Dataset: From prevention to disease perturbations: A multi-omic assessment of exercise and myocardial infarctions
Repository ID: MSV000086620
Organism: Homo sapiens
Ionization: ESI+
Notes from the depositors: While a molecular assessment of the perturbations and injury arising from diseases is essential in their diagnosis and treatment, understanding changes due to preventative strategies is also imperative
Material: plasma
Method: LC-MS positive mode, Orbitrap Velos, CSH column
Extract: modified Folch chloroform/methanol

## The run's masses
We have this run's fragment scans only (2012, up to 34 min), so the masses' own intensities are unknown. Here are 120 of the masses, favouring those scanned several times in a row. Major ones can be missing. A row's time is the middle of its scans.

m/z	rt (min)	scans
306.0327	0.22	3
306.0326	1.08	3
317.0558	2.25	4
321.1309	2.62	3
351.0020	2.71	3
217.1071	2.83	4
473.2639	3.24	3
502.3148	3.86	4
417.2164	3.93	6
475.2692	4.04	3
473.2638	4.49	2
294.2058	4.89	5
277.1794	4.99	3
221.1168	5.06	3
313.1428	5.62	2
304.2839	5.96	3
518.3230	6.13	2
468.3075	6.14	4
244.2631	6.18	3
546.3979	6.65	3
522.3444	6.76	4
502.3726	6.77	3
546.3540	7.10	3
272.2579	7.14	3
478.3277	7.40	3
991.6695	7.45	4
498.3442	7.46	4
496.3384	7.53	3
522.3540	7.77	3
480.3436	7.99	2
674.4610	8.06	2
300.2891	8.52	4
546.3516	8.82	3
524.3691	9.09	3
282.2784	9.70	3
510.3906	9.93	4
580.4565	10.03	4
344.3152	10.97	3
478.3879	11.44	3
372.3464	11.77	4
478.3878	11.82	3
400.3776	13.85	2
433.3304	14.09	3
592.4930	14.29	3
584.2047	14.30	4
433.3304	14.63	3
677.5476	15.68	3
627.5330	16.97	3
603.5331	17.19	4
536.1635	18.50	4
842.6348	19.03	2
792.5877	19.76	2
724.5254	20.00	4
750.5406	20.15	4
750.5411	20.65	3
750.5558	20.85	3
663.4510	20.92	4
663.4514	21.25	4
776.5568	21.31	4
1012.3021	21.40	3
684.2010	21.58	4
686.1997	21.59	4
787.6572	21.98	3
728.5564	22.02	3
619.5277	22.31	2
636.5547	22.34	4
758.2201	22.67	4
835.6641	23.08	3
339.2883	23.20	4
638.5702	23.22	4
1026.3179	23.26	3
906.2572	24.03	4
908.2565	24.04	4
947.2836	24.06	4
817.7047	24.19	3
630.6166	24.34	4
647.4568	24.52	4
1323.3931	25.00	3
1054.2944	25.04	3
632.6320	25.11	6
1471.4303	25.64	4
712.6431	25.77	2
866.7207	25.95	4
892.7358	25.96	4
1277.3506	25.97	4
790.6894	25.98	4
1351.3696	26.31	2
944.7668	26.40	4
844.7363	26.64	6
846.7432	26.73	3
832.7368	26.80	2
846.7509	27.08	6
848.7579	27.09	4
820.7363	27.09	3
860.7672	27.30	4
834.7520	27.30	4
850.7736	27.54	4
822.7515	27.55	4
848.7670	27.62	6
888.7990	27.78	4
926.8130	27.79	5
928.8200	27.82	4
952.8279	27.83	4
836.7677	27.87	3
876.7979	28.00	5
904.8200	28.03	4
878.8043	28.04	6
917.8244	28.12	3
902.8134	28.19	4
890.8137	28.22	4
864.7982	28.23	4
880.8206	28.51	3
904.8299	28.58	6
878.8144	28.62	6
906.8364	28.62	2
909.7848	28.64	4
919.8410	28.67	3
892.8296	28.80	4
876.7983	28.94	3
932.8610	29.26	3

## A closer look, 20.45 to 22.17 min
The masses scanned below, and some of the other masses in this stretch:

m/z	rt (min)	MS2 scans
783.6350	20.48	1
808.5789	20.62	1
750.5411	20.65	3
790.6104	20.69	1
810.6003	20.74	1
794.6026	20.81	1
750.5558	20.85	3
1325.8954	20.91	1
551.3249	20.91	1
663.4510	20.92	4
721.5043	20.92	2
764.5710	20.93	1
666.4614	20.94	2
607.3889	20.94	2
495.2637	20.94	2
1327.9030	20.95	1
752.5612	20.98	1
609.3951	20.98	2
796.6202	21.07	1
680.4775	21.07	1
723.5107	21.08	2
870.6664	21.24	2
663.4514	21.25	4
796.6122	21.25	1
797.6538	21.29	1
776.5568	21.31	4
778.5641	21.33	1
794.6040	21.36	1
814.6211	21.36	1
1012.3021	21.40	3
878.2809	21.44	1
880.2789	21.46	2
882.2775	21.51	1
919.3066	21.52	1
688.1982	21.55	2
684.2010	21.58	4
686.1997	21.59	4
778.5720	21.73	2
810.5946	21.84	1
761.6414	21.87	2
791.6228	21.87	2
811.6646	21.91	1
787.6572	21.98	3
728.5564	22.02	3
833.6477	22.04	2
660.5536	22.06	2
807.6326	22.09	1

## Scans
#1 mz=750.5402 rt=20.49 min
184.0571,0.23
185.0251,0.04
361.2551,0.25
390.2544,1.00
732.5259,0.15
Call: Ion formula probably C43H77NO7P+.

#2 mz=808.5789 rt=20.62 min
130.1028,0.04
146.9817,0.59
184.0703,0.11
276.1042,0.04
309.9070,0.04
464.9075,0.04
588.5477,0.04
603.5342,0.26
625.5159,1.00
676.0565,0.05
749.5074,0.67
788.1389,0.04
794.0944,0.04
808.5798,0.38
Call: Ion formula probably C44H84NNaO8P+. Confidence 0.64. Likely class: Glycerophospholipids.
Fragment ions: 808.5798: C44H84NNaO8P+ (precursor) | 749.5074: C41H75NaO8P+ | 603.5342: C39H71O4+ | 146.9817: C2H5NaO4P+

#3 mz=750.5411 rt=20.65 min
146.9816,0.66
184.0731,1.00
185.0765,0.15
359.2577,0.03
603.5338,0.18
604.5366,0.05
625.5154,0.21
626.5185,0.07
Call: Ion formula probably C43H77NO7P+.
Fragment ions: 603.5338: C39H71O4+ | 184.0731: C5H15NO4P+

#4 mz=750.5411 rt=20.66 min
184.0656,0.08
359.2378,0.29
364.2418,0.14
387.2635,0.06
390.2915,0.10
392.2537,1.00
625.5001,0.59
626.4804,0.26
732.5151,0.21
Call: Ion formula probably C43H77NO7P+. A better scan would help confirm this.

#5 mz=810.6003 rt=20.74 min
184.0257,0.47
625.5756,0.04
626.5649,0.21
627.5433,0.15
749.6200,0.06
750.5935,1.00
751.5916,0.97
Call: Ion formula probably C46H85NO8P+. A better scan would help confirm this.

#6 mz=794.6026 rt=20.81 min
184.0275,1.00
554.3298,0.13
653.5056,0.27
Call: Ion formula probably C46H85NO7P+. A better scan would help confirm this. Confidence 0.81.
Fragment ions: 184.0275: C8H9O3P+•

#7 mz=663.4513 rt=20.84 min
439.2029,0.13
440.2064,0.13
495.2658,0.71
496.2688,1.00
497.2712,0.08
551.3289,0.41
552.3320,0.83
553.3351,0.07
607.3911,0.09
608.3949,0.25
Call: Likely Tris(2,4-di-tert-butylphenyl)phosphate, CC(C)(C)c1ccc(OP(=O)(Oc2ccc(C(C)(C)C)cc2C(C)(C)C)Oc2ccc(C(C)(C)C)cc2C(C)(C)C)c(C(C)(C)C)c1 (C42H63O4P, [M+H]+).

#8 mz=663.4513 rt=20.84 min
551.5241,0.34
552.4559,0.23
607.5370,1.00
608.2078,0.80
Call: Composition C42H64O4P+; not identified further. A better scan would help confirm this. Much of the strong signal is not assigned to this ion.

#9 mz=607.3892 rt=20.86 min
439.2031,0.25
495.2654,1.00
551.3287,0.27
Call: Likely formula C38H55O4P ([M+H]+, ion C38H56O4P+). Confidence 0.88. Likely class: Organic phosphoric acids and derivatives.
Possible structures for C38H55O4P [M+H]+ (probability): 16% CC(C)(C)c1ccc(OP(=O)(Oc2ccc(C(C)(C)C)cc2C(C)(C)C)Oc2ccc(C(C)(C)C)cc2C(C)(C)C)cc1 (in silico) | 4% (2-tert-butylphenyl) bis(2,4-ditert-butylphenyl) phosphate, CC(C)(C)c1ccc(OP(=O)(Oc2ccccc2C(C)(C)C)Oc2ccc(C(C)(C)C)cc2C(C)(C)C)c(C(C)(C)C)c1 | 80% not listed
Fragment ions: 551.3287: C34H48O4P+ | 495.2654: C30H40O4P+ | 439.2031: C26H32O4P+

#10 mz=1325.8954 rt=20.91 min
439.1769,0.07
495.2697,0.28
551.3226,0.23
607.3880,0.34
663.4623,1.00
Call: Appears at about the same time as scan 7, and the two masses fit one molecule, C42H63O4P, as [M+H]+ there and [2M+H]+ here. The ion is then C84H127O8P2+.

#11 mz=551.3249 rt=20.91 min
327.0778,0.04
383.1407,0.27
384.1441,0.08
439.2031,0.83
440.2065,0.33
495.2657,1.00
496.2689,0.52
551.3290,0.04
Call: Likely formula C34H47O4P ([M+H]+, ion C34H48O4P+). Confidence 0.74. Likely class: Organic phosphoric acids and derivatives. A better scan would help confirm this.
Possible structures for C34H47O4P [M+H]+ (probability): 39% bis(2,4-ditert-butylphenyl) phenyl phosphate, CC(C)(C)c1ccc(OP(=O)(Oc2ccccc2)Oc2ccc(C(C)(C)C)cc2C(C)(C)C)c(C(C)(C)C)c1 | 61% not listed
Fragment ions: 551.3290: C34H48O4P+ (precursor) | 495.2657: C30H40O4P+ | 439.2031: C26H32O4P+ | 383.1407: C22H24O4P+

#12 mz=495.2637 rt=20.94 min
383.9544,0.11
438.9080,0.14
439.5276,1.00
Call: Composition C30H40O4P+; not identified further. A better scan would help confirm this. Much of the strong signal is not assigned to this ion.

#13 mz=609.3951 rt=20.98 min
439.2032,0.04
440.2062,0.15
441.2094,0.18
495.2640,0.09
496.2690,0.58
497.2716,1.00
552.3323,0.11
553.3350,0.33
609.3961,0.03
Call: Ion formula probably C38H56O4P+. The selected precursor is its M+2 isotope peak.

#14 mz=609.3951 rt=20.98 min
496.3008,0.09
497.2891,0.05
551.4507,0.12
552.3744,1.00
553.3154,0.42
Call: Ion formula probably C38H56O4P+. The selected precursor is its M+2 isotope peak.

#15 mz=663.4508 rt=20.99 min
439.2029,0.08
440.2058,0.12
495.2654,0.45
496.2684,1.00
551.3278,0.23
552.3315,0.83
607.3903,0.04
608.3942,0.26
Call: Likely Tris(2,4-di-tert-butylphenyl)phosphate, CC(C)(C)c1ccc(OP(=O)(Oc2ccc(C(C)(C)C)cc2C(C)(C)C)Oc2ccc(C(C)(C)C)cc2C(C)(C)C)c(C(C)(C)C)c1 (C42H63O4P, [M+H]+).

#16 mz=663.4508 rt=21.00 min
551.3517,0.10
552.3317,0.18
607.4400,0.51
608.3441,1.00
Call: Composition C42H64O4P+; not identified further. A better scan would help confirm this. Much of the strong signal is not assigned to this ion.

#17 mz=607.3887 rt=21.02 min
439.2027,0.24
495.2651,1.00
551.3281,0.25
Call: Likely formula C38H55O4P ([M+H]+, ion C38H56O4P+). Confidence 0.88. Likely class: Organic phosphoric acids and derivatives.
Possible structures for C38H55O4P [M+H]+ (probability): 16% CC(C)(C)c1ccc(OP(=O)(Oc2ccc(C(C)(C)C)cc2C(C)(C)C)Oc2ccc(C(C)(C)C)cc2C(C)(C)C)cc1 (in silico) | 4% (2-tert-butylphenyl) bis(2,4-ditert-butylphenyl) phosphate, CC(C)(C)c1ccc(OP(=O)(Oc2ccccc2C(C)(C)C)Oc2ccc(C(C)(C)C)cc2C(C)(C)C)c(C(C)(C)C)c1 | 80% not listed
Fragment ions: 551.3281: C34H48O4P+ | 495.2651: C30H40O4P+ | 439.2027: C26H32O4P+

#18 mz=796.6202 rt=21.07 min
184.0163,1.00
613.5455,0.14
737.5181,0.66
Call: Ion formula probably C46H87NO7P+. Confidence 0.78. Likely class: Glycerophospholipids.
Fragment ions: 184.0163: C7H7NO3P+

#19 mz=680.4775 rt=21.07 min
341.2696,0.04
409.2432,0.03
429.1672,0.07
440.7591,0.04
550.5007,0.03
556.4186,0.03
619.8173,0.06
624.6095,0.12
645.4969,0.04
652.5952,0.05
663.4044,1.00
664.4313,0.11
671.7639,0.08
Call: Ion formula probably C42H67NO4P+. Another ion of the same compound would help confirm this. Much of the strong signal is not assigned to this ion.

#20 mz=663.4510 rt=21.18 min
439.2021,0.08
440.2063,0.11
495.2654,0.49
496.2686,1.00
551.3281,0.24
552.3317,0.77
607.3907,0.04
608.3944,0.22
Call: Likely Tris(2,4-di-tert-butylphenyl)phosphate, CC(C)(C)c1ccc(OP(=O)(Oc2ccc(C(C)(C)C)cc2C(C)(C)C)Oc2ccc(C(C)(C)C)cc2C(C)(C)C)c(C(C)(C)C)c1 (C42H63O4P, [M+H]+).

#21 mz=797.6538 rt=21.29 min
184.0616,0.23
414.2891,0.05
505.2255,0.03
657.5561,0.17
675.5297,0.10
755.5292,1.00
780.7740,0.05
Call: Composition C46H90N2O6P+; not identified further. A better scan would help confirm this. Much of the strong signal is not assigned to this ion.

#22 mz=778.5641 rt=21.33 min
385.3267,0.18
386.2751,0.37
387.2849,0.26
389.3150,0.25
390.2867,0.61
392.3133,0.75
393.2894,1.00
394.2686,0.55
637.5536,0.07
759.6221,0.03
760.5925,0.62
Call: Ion formula probably C45H79NO7P+. The selected precursor is its M+2 isotope peak.

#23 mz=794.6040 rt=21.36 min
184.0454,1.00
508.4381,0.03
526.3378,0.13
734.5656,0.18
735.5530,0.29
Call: Composition C46H85NO7P+; not identified further. A better scan would help confirm this.

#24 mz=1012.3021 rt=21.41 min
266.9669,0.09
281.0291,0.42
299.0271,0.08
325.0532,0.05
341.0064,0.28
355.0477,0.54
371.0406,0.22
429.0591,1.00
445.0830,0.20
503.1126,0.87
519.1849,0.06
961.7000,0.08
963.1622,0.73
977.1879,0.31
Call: Likely siloxane background ion. A better scan would help confirm this. Confidence 0.93.

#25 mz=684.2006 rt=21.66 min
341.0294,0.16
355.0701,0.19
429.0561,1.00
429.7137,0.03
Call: Likely siloxane background ion. A better scan would help confirm this. Confidence 0.93.

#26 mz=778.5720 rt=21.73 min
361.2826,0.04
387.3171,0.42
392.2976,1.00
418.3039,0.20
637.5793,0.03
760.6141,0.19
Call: Composition C45H81NO7P+; not identified further. A better scan would help confirm this.

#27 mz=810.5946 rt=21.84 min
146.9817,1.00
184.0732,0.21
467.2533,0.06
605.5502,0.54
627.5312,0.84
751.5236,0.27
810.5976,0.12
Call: Composition C44H86NNaO8P+; not identified further. A better scan would help confirm this. Confidence 0.92.
Fragment ions: 810.5976: C44H86NNaO8P+ (precursor) | 751.5236: C41H77NaO8P+ | 605.5502: C39H73O4+ | 467.2533: C23H41NaO6P+ | 146.9817: C2H5NaO4P+

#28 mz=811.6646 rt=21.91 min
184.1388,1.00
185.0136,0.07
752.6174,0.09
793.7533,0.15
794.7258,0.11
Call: Ion formula probably C47H92N2O6P+. A better scan would help confirm this.

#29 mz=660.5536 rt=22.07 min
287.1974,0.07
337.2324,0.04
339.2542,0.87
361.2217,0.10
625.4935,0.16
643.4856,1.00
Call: Composition C41H74NO5+; not identified further. A better scan would help confirm this. Much of the strong signal is not assigned to this ion.

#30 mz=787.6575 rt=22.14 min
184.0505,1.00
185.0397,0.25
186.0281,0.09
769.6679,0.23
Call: Ion formula probably C45H90N2O6P+. The selected precursor is its M+2 isotope peak.

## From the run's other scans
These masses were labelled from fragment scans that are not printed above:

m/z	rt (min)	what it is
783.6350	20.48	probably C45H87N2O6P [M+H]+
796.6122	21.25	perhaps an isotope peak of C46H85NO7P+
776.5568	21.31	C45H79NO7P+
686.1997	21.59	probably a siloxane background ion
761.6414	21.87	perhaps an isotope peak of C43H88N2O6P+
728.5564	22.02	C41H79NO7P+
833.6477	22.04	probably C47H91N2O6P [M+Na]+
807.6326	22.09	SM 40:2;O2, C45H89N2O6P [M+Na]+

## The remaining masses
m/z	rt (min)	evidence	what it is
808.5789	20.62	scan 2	tentatively C44H84NNaO8P+
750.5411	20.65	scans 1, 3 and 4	tentatively C43H77NO7P+
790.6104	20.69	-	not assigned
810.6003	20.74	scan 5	tentatively C46H85NO8P+
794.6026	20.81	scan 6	tentatively C46H85NO7P+
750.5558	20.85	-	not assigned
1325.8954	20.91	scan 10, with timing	probably [2M+H]+ of the molecule that gives 663.4510 (likely Tris(2,4-di-tert-butylphenyl)phosphate), usually a lab contaminant
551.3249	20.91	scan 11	probably C34H47O4P [M+H]+
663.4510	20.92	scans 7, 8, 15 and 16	likely Tris(2,4-di-tert-butylphenyl)phosphate, C42H63O4P [M+H]+, usually a lab contaminant
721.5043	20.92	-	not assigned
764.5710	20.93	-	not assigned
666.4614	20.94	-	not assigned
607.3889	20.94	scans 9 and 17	probably C38H55O4P [M+H]+
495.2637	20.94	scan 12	probably C30H40O4P+ (the spectrum may be mixed)
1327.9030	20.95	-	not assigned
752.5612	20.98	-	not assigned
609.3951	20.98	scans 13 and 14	perhaps an isotope peak of C38H56O4P+
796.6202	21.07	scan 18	tentatively C46H87NO7P+
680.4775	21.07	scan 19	tentatively C42H67NO4P+ (the spectrum may be mixed)
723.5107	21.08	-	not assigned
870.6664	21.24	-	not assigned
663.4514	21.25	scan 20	likely Tris(2,4-di-tert-butylphenyl)phosphate, C42H63O4P [M+H]+, usually a lab contaminant
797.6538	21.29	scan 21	probably C46H90N2O6P+ (the spectrum may be mixed)
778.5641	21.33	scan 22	perhaps an isotope peak of C45H79NO7P+
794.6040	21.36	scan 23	probably C46H85NO7P+
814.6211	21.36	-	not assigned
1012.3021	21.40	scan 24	probably a siloxane background ion
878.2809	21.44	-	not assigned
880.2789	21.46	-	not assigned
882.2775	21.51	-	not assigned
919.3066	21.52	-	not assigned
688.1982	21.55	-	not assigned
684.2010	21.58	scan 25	probably a siloxane background ion
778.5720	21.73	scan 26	probably C45H81NO7P+
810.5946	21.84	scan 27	probably C44H86NNaO8P+
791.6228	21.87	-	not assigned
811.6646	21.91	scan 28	tentatively C47H92N2O6P+
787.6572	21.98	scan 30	perhaps an isotope peak of C45H90N2O6P+
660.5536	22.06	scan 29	probably C41H74NO5+ (the spectrum may be mixed)

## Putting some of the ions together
- At 20.92 min, 2 masses probably come from one molecule, likely Tris(2,4-di-tert-butylphenyl)phosphate (C42H63O4P), usually a lab contaminant: 663.4510 [M+H]+ and 1325.8954 [2M+H]+.